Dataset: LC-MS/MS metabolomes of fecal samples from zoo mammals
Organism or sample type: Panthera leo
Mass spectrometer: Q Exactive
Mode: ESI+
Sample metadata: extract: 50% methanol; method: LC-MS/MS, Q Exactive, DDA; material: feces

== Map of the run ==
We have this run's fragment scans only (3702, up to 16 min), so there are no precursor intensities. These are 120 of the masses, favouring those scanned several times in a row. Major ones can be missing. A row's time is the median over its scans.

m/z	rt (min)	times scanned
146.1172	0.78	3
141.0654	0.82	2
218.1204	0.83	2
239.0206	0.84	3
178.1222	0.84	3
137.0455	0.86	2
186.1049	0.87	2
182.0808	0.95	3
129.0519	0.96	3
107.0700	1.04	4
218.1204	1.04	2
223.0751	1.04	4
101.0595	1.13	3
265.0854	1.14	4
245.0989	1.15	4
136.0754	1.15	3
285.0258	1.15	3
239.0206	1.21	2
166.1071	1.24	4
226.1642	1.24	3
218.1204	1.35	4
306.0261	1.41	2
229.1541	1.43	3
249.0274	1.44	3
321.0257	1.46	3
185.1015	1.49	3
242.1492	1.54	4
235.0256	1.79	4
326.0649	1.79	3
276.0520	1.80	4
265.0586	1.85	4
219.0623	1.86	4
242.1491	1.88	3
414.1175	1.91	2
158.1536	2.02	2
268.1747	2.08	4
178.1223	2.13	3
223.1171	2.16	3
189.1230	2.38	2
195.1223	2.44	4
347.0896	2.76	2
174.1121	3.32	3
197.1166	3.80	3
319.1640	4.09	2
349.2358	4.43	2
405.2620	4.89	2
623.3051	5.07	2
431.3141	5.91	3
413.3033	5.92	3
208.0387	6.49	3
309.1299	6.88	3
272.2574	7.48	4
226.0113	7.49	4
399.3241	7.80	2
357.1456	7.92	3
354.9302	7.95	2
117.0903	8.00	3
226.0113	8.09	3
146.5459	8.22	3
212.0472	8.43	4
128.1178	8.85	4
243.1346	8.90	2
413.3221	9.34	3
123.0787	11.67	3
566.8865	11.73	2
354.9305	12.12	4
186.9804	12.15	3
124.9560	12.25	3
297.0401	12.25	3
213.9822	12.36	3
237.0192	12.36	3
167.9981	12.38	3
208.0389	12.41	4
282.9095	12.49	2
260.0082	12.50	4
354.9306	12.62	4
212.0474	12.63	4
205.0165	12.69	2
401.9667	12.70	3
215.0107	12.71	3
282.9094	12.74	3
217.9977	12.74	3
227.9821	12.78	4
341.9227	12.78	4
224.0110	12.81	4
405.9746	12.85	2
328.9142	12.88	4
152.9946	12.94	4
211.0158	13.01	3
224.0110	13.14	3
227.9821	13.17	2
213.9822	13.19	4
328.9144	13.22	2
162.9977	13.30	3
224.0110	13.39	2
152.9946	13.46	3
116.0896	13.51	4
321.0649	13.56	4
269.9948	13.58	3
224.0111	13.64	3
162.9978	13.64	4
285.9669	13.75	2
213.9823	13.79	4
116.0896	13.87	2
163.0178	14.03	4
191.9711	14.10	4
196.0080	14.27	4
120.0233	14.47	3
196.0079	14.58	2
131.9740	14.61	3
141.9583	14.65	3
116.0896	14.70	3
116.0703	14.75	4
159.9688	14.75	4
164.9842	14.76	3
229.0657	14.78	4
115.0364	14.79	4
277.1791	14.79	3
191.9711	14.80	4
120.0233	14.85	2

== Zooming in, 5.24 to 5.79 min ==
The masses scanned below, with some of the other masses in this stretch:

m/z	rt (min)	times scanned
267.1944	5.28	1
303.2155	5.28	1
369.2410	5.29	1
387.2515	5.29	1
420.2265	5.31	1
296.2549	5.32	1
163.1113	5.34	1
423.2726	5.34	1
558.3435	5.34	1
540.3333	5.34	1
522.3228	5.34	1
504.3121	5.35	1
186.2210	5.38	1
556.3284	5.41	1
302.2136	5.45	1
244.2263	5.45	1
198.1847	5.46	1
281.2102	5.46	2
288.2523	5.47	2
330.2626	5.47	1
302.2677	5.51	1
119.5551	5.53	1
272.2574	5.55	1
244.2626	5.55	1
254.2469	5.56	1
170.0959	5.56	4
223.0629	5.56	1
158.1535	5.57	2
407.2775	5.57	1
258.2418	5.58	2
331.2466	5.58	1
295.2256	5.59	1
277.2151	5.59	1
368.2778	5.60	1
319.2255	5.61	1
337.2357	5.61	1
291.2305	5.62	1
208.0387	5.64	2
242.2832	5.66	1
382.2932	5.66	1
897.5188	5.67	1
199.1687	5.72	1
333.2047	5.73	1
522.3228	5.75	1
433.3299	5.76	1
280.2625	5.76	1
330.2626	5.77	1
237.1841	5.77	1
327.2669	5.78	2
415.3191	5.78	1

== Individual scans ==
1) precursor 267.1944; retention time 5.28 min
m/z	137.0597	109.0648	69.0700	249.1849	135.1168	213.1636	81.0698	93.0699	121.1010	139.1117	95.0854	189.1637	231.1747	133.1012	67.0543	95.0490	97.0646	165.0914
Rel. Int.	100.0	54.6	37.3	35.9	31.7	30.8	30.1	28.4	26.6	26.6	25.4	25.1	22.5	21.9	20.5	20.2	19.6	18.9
Composition C16H27O3+; not identified further.
Peak assignments:
  67.0543 C5H7+
  69.0700 C5H9+
  81.0698 C6H9+
  93.0699 C7H9+
  95.0490 C6H7O+
  95.0854 C7H11+
  97.0646 C6H9O+
  109.0648 C7H9O+
  121.1010 C9H13+
  133.1012 C10H13+
  135.1168 C10H15+
  137.0597 C8H9O2+
  139.1117 C9H15O+
  165.0914 C10H13O2+
  189.1637 C14H21+
  213.1636 C16H21+
  231.1747 C16H23O+
  249.1849 C16H25O2+

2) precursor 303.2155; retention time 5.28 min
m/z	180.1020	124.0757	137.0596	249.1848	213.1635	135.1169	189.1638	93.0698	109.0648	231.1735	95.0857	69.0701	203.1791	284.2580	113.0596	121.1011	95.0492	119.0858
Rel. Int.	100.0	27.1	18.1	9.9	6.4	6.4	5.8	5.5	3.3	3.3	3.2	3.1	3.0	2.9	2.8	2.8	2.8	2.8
Best ion formula, uncertain: C16H31O5+. Much of the strong signal is not assigned to this ion.

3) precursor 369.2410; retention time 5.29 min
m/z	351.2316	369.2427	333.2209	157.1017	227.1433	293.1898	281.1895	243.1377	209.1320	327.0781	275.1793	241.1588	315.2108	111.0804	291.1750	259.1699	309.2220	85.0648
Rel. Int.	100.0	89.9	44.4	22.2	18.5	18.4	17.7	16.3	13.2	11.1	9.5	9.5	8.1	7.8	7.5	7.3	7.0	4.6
Composition C24H33O3+; not identified further.
Peak assignments:
  85.0648 C5H9O+
  111.0804 C7H11O+
  157.1017 C12H13+
  209.1320 C16H17+
  227.1433 C16H19O+
  241.1588 C17H21O+
  243.1377 C16H19O2+
  259.1699 C17H23O2+
  275.1793 C21H23+
  281.1895 C20H25O+
  291.1750 C21H23O+
  293.1898 C21H25O+
  309.2220 C22H29O+
  315.2108 C24H27+
  333.2209 C24H29O+
  351.2316 C24H31O2+
  369.2427 precursor

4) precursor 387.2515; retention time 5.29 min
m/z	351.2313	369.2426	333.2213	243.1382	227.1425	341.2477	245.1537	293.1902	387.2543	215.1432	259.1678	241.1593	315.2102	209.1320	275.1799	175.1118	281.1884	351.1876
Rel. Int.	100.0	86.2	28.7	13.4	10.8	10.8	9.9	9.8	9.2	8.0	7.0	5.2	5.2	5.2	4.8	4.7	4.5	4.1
Level 3: related to the [M+H-H2O]+ ion of Dehydrocholic acid, CC(CCC(=O)O)C1CCC2C3C(=O)CC4CC(=O)CCC4(C)C3CC(=O)C12C, with +H2 (+2.0157 Da). Ion formula C24H35O4+. The scaffold is a hypothesis.
Peak assignments:
  175.1118 C12H15O+
  209.1320 C16H17+
  215.1432 C15H19O+
  227.1425 C16H19O+
  241.1593 C17H21O+
  243.1382 C16H19O2+
  245.1537 C16H21O2+
  275.1799 C21H23+
  293.1902 C21H25O+
  333.2213 C24H29O+
  341.2477 C23H33O2+
  351.2313 C24H31O2+
  369.2426 C24H33O3+
  387.2543 precursor

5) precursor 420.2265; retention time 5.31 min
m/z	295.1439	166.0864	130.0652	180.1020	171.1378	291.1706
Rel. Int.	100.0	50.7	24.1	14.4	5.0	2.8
Best ion formula, uncertain: C25H30N3O3+.
Peak assignments:
  130.0652 C9H8N+
  166.0864 C9H12NO2+
  171.1378 C10H19O2+
  180.1020 C10H14NO2+
  295.1439 C18H19N2O2+

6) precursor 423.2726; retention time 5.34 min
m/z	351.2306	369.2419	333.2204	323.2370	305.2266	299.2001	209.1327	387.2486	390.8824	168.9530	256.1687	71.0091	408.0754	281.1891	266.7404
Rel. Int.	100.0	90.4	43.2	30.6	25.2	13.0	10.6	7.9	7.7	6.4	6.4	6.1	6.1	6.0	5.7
Ion C24H39O6+, likely [M+H]+ of C24H38O6; structure open.
Candidates for C24H38O6 [M+H]+, with the chance of each:
  CC(CCC(=O)O)C1CCC2C3C(=O)C(O)C4CC(O)CCC4(C)C3CC(O)C12C, p=0.11
  CC(CCC(=O)O)C1CCC2C3C(O)CC4CC(O)CCC4(C)C3C(=O)C(O)C12C, p=0.11
  none of these, p=0.78
Peak assignments:
  209.1327 C16H17+
  305.2266 C23H29+
  323.2370 C23H31O+
  333.2204 C24H29O+
  351.2306 C24H31O2+
  369.2419 C24H33O3+

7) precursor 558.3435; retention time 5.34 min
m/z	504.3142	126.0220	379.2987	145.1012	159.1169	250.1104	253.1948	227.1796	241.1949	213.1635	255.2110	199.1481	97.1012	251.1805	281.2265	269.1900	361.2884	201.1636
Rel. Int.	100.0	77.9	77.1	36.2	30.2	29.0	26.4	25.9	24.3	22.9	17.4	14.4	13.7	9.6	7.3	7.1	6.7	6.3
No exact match. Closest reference: Taurocholic acid, CC(CCC(=O)NCCS(=O)(=O)O)C1CCC2C3C(O)CC4CC(O)CCC4(C)C3CC(O)C12C ([M+H]+ 516.2990), shifted by +42.0470 (+C3H6). Likely C29H51NO7S, observed as [M+H]+. The formula is firmer than the structure.
Peak assignments:
  126.0220 C2H8NO3S+
  145.1012 C11H13+
  159.1169 C12H15+
  199.1481 C15H19+
  201.1636 C15H21+
  213.1635 C16H21+
  227.1796 C17H23+
  241.1949 C18H25+
  250.1104 C10H20NO4S+
  253.1948 C19H25+
  255.2110 C19H27+
  269.1900 C19H25O+
  281.2265 C21H29+
  361.2884 C27H37+
  379.2987 C27H39O+
  504.3142 C29H46NO4S+

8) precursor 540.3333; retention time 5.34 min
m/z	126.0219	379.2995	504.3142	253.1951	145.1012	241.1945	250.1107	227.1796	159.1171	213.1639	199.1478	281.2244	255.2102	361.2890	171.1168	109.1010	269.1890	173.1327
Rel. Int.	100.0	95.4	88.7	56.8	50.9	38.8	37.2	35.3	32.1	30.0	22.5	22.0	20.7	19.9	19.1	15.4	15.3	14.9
Appears at about the same time as scan 7, and the two masses fit one molecule, C29H51NO7S, as [M+H]+ there and [M+H-H2O]+ here. The ion is then C29H50NO6S+.
Peak assignments:
  126.0219 C2H8NO3S+
  145.1012 C11H13+
  159.1171 C12H15+
  171.1168 C13H15+
  173.1327 C13H17+
  199.1478 C15H19+
  213.1639 C16H21+
  227.1796 C17H23+
  241.1945 C18H25+
  250.1107 C10H20NO4S+
  253.1951 C19H25+
  255.2102 C19H27+
  269.1890 C19H25O+
  361.2890 C27H37+
  379.2995 C27H39O+
  504.3142 C29H46NO4S+

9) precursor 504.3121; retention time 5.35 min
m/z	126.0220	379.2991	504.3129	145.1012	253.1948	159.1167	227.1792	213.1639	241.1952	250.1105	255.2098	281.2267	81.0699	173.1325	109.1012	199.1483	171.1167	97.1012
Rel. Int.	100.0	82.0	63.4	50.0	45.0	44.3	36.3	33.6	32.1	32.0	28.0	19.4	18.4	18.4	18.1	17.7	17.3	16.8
Best ion formula, uncertain: C29H46NO4S+. This ion alone may not settle the call.
Peak assignments:
  81.0699 C6H9+
  97.1012 C7H13+
  109.1012 C8H13+
  126.0220 C2H8NO3S+
  145.1012 C11H13+
  159.1167 C12H15+
  171.1167 C13H15+
  173.1325 C13H17+
  199.1483 C15H19+
  213.1639 C16H21+
  227.1792 C17H23+
  241.1952 C18H25+
  250.1105 C10H20NO4S+
  253.1948 C19H25+
  255.2098 C19H27+
  281.2267 C21H29+
  379.2991 C27H39O+
  504.3129 precursor

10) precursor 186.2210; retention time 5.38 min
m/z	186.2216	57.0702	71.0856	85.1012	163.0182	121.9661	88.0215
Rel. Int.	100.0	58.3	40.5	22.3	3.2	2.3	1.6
Composition C12H28N+; not identified further.
Peak assignments:
  57.0702 C4H9+
  71.0856 C5H11+
  85.1012 C6H13+
  186.2216 precursor

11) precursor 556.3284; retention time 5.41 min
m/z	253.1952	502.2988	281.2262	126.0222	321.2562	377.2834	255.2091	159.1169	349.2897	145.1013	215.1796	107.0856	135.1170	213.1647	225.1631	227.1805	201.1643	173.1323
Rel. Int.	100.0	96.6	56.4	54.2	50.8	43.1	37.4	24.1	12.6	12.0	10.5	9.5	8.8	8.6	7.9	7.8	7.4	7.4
Composition C29H50NO7S+; not identified further.
Peak assignments:
  107.0856 C8H11+
  126.0222 C2H8NO3S+
  135.1170 C10H15+
  145.1013 C11H13+
  159.1169 C12H15+
  173.1323 C13H17+
  201.1643 C15H21+
  213.1647 C16H21+
  215.1796 C16H23+
  225.1631 C17H21+
  253.1952 C19H25+
  281.2262 C21H29+
  349.2897 C26H37+
  377.2834 C27H37O+
  502.2988 C29H44NO4S+

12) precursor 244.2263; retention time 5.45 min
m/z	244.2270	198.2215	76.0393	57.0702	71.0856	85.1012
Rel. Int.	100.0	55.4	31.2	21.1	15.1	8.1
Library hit: CCCCCCCCCCCCNCC(=O)O; C14H29NO2; [M+H]+. The spectrum does not place double bonds or branches.
Peak assignments:
  57.0702 C4H9+
  71.0856 C5H11+
  76.0393 C2H6NO2+
  85.1012 C6H13+
  198.2215 C13H28N+
  244.2270 precursor

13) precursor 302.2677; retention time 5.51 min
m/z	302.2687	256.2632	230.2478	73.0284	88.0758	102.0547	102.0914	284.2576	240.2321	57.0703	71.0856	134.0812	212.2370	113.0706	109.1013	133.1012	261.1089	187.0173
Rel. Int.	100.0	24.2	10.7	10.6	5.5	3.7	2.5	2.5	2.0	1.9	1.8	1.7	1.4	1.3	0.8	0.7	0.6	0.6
Ion C17H36NO3+, likely [M+H]+ of C17H35NO3; structure open.
Peak assignments:
  57.0703 C4H9+
  71.0856 C5H11+
  73.0284 C3H5O2+
  88.0758 C4H10NO+
  102.0547 C4H8NO2+
  102.0914 C5H12NO+
  134.0812 C5H12NO3+
  212.2370 C14H30N+
  230.2478 C14H32NO+
  240.2321 C15H30NO+
  256.2632 C16H34NO+
  284.2576 C17H34NO2+
  302.2687 precursor

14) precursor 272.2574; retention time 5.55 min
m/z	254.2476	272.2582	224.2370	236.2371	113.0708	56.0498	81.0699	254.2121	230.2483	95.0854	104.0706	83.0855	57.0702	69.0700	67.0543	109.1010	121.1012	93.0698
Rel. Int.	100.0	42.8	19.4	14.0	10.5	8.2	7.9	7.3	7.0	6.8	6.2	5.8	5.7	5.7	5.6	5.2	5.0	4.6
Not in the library, but it fragments like SPB 17:1;O2 offset by -14.0157 = -CH2. Ion C16H34NO2+, neutral C16H33NO2. The formula is firmer than the structure.
Peak assignments:
  56.0498 C3H6N+
  57.0702 C4H9+
  67.0543 C5H7+
  69.0700 C5H9+
  81.0699 C6H9+
  83.0855 C6H11+
  93.0698 C7H9+
  95.0854 C7H11+
  109.1010 C8H13+
  121.1012 C9H13+
  224.2370 C15H30N+
  236.2371 C16H30N+
  254.2476 C16H32NO+
  272.2582 precursor

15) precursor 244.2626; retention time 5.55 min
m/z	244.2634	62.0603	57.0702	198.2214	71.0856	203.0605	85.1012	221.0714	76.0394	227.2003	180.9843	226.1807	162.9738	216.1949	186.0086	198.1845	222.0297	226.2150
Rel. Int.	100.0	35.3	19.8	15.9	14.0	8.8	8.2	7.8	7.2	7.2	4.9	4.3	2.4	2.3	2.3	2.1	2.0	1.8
Ion C15H34NO+, likely [M+H]+ of C15H33NO; structure open.
Candidates for C15H33NO [M+H]+, with the chance of each:
  2-(tridecan-2-ylamino)ethanol, CCCCCCCCCCCC(C)NCCO, p=0.49
  2-tridecoxyethanamine, CCCCCCCCCCCCCOCCN, p=0.04
  1-(tridecan-2-ylamino)ethanol, CCCCCCCCCCCC(C)NC(C)O, p=0.03
  none of these, p=0.44
Peak assignments:
  57.0702 C4H9+
  62.0603 C2H8NO+
  71.0856 C5H11+
  85.1012 C6H13+
  198.2214 C13H28N+
  244.2634 precursor

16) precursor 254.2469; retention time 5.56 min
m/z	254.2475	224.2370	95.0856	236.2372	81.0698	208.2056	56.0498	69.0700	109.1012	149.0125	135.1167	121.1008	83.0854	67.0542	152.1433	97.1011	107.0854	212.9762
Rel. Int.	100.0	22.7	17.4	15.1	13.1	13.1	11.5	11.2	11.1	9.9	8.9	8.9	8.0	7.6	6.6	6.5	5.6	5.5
Composition C16H32NO+; not identified further.
Peak assignments:
  56.0498 C3H6N+
  67.0542 C5H7+
  69.0700 C5H9+
  81.0698 C6H9+
  83.0854 C6H11+
  95.0856 C7H11+
  97.1011 C7H13+
  107.0854 C8H11+
  109.1012 C8H13+
  121.1008 C9H13+
  135.1167 C10H15+
  152.1433 C10H18N+
  208.2056 C14H26N+
  224.2370 C15H30N+
  236.2372 C16H30N+
  254.2475 precursor

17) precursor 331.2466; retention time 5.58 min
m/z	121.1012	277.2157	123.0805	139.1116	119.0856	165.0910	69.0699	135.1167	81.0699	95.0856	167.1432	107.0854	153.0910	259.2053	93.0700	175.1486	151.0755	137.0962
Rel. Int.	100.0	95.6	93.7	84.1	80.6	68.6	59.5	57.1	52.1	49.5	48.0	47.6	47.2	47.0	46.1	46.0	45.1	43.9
Ion C18H35O5+, likely [M+H]+ of C18H34O5; structure open.
Peak assignments:
  69.0699 C5H9+
  81.0699 C6H9+
  93.0700 C7H9+
  95.0856 C7H11+
  107.0854 C8H11+
  119.0856 C9H11+
  121.1012 C9H13+
  123.0805 C8H11O+
  135.1167 C10H15+
  137.0962 C9H13O+
  139.1116 C9H15O+
  151.0755 C9H11O2+
  153.0910 C9H13O2+
  165.0910 C10H13O2+
  167.1432 C11H19O+
  175.1486 C13H19+
  259.2053 C18H27O+
  277.2157 C18H29O2+

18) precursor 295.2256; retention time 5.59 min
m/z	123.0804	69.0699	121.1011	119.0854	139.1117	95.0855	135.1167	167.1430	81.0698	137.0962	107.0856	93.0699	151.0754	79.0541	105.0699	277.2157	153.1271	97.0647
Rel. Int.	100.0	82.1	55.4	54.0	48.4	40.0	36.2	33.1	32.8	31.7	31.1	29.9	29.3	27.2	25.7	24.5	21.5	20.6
Appears at about the same time as scan 17, and together they fit one molecule, C18H34O5, as [M+H]+ there and [M+H-2H2O]+ here. The ion is then C18H31O3+.
Peak assignments:
  69.0699 C5H9+
  79.0541 C6H7+
  81.0698 C6H9+
  93.0699 C7H9+
  95.0855 C7H11+
  97.0647 C6H9O+
  105.0699 C8H9+
  107.0856 C8H11+
  119.0854 C9H11+
  121.1011 C9H13+
  123.0804 C8H11O+
  135.1167 C10H15+
  137.0962 C9H13O+
  139.1117 C9H15O+
  153.1271 C10H17O+
  277.2157 C18H29O2+

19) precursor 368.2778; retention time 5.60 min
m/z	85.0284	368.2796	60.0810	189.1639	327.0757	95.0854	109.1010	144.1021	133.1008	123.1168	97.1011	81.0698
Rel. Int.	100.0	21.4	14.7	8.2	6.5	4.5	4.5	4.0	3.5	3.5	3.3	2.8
Composition C21H38NO4+; not identified further. Class: Fatty Acyls.
Peak assignments:
  60.0810 C3H10N+
  85.0284 C4H5O2+
  95.0854 C7H11+
  109.1010 C8H13+
  144.1021 C7H14NO2+
  189.1639 C14H21+
  368.2796 precursor

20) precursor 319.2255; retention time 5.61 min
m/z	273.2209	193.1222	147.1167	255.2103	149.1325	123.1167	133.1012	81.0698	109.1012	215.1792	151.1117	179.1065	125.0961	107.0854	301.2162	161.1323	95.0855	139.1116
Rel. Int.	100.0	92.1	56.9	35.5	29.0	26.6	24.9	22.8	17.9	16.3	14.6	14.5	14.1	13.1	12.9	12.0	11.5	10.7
Composition C20H31O3+; not identified further. Class: Prenol lipids.
Peak assignments:
  81.0698 C6H9+
  95.0855 C7H11+
  107.0854 C8H11+
  109.1012 C8H13+
  123.1167 C9H15+
  125.0961 C8H13O+
  133.1012 C10H13+
  139.1116 C9H15O+
  147.1167 C11H15+
  149.1325 C11H17+
  151.1117 C10H15O+
  161.1323 C12H17+
  179.1065 C11H15O2+
  193.1222 C12H17O2+
  215.1792 C16H23+
  255.2103 C19H27+
  273.2209 C19H29O+
  301.2162 C20H29O2+

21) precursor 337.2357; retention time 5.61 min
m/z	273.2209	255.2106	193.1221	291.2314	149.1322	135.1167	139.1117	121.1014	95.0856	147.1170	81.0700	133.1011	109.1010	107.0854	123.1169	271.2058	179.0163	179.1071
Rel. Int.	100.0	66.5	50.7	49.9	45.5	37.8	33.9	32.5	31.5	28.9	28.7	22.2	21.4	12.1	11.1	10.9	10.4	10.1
Ion C20H33O4+, likely [M+H]+ of C20H32O4; structure open.
Peak assignments:
  81.0700 C6H9+
  95.0856 C7H11+
  107.0854 C8H11+
  109.1010 C8H13+
  121.1014 C9H13+
  123.1169 C9H15+
  133.1011 C10H13+
  135.1167 C10H15+
  139.1117 C9H15O+
  147.1170 C11H15+
  149.1322 C11H17+
  179.1071 C11H15O2+
  193.1221 C12H17O2+
  255.2106 C19H27+
  271.2058 C19H27O+
  273.2209 C19H29O+
  291.2314 C19H31O2+

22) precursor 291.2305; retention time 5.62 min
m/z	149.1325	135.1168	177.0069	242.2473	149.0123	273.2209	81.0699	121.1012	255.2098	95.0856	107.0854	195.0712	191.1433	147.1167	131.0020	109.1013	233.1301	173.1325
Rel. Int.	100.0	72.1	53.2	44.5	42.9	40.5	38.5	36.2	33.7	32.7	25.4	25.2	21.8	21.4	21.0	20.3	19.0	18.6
Composition C19H31O2+; not identified further.
Candidates for C19H30O2 [M+H]+, with the chance of each:
  androst-5-en-3beta,17beta-diol, CC12CCC(O)CC1=CCC1C2CCC2(C)C(O)CCC12, p=0.11
  none of these, p=0.89
Peak assignments:
  81.0699 C6H9+
  95.0856 C7H11+
  107.0854 C8H11+
  109.1013 C8H13+
  121.1012 C9H13+
  135.1168 C10H15+
  147.1167 C11H15+
  149.1325 C11H17+
  173.1325 C13H17+
  191.1433 C13H19O+
  255.2098 C19H27+
  273.2209 C19H29O+

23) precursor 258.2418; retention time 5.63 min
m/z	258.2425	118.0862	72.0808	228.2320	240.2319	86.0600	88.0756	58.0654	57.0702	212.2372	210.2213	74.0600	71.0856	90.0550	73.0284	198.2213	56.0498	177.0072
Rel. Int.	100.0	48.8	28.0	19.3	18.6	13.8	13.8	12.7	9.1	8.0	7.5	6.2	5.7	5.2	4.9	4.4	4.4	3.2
Composition C15H32NO2+; not identified further.
Peak assignments:
  56.0498 C3H6N+
  57.0702 C4H9+
  58.0654 C3H8N+
  71.0856 C5H11+
  72.0808 C4H10N+
  73.0284 C3H5O2+
  74.0600 C3H8NO+
  86.0600 C4H8NO+
  88.0756 C4H10NO+
  90.0550 C3H8NO2+
  118.0862 C5H12NO2+
  198.2213 C13H28N+
  210.2213 C14H28N+
  212.2372 C14H30N+
  228.2320 C14H30NO+
  240.2319 C15H30NO+
  258.2425 precursor

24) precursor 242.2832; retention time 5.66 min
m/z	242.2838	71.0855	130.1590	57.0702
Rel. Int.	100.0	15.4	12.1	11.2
Composition C16H36N+; not identified further. Class: Organonitrogen compounds.
Peak assignments:
  57.0702 C4H9+
  71.0855 C5H11+
  130.1590 C8H20N+
  242.2838 precursor

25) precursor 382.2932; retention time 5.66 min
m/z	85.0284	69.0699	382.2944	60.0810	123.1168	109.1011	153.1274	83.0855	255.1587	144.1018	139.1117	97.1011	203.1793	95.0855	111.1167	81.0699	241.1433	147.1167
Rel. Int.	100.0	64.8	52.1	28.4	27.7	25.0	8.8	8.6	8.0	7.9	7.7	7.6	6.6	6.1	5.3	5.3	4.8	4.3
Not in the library, but it fragments like CAR 18:2 offset by -42.0470 = -C3H6. So [M+H]+ of C22H39NO4. Probably C3H6 fewer (shorter chain); the site is not known. The scaffold is a hypothesis.
Peak assignments:
  60.0810 C3H10N+
  69.0699 C5H9+
  81.0699 C6H9+
  83.0855 C6H11+
  85.0284 C4H5O2+
  95.0855 C7H11+
  97.1011 C7H13+
  109.1011 C8H13+
  111.1167 C8H15+
  123.1168 C9H15+
  144.1018 C7H14NO2+
  147.1167 C11H15+
  203.1793 C15H23+
  382.2944 precursor

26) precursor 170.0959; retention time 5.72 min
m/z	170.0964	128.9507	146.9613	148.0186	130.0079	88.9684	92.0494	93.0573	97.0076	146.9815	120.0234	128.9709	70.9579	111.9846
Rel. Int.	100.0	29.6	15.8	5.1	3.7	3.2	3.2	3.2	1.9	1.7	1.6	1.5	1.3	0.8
Best ion formula, uncertain: C12H12N+.

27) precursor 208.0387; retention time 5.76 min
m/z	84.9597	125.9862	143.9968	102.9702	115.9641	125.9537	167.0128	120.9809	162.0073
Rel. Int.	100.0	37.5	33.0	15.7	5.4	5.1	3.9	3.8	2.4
Likely calcium adduct ion: CaC7H10N3O2+.

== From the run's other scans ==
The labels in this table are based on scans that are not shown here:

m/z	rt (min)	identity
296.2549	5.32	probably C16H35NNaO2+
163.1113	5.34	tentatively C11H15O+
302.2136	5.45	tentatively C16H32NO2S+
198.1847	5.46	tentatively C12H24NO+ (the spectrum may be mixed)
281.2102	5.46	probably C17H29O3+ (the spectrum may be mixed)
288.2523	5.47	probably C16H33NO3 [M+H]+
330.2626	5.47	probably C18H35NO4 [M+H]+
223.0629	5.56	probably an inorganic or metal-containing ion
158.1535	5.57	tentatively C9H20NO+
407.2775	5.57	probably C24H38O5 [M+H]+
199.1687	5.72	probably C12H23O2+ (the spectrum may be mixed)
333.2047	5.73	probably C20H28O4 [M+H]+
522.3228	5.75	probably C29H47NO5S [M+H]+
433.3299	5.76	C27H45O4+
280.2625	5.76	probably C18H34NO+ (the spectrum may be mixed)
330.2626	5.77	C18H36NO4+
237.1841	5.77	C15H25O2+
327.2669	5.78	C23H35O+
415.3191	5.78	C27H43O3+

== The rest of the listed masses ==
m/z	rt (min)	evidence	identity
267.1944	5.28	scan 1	C16H27O3+
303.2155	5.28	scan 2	tentatively C16H31O5+ (the spectrum may be mixed)
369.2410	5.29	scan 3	C24H33O3+
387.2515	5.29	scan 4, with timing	probably [M+H-2H2O]+ of the molecule that gives 423.2726 (C24H38O6)
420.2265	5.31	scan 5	tentatively C25H30N3O3+
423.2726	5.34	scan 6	probably C24H38O6 [M+H]+
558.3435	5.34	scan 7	probably C29H51NO7S [M+H]+
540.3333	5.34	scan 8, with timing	probably [M+H-H2O]+ of the molecule that gives 558.3435 (C29H51NO7S)
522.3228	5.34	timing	probably [M+H-2H2O]+ of the molecule that gives 558.3435 (C29H51NO7S)
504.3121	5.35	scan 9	tentatively C29H46NO4S+
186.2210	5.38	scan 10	C12H28N+
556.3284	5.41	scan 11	C29H50NO7S+
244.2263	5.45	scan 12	putatively CCCCCCCCCCCCNCC(=O)O or an isomer, C14H29NO2 [M+H]+, usually a lab contaminant
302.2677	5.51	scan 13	probably C17H35NO3 [M+H]+
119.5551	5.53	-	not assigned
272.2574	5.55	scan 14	C16H34NO2+
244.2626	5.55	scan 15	probably C15H33NO [M+H]+
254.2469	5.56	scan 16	C16H32NO+
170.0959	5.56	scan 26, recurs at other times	tentatively C12H12N+ (perhaps background, or a peak's tail)
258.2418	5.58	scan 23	C15H32NO2+
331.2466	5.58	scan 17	probably C18H34O5 [M+H]+
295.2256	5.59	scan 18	probably C18H30O3 [M+H]+
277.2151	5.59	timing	probably [M+H-H2O]+ of the molecule that gives 295.2256 (C18H30O3)
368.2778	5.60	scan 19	C21H38NO4+
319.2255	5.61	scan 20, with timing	probably [M+H-H2O]+ of the molecule that gives 337.2357 (C20H32O4)
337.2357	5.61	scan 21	probably C20H32O4 [M+H]+
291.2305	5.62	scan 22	C19H31O2+
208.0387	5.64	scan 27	probably a calcium adduct ion
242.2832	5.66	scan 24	C16H36N+
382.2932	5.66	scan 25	probably C22H39NO4 [M+H]+
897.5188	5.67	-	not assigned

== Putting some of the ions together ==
- At 5.34 min, 2 masses probably come from one molecule, C24H38O6: 423.2726 [M+H]+ and 387.2515 [M+H-2H2O]+.
- At 5.34 min, 3 masses probably come from one molecule, C29H51NO7S: 558.3435 [M+H]+, 540.3333 [M+H-H2O]+ and 522.3228 [M+H-2H2O]+.
- At 5.59 min, 2 masses probably come from one molecule, C18H30O3: 295.2256 [M+H]+ and 277.2151 [M+H-H2O]+.
- At 5.61 min, 2 masses probably come from one molecule, C20H32O4: 337.2357 [M+H]+ and 319.2255 [M+H-H2O]+.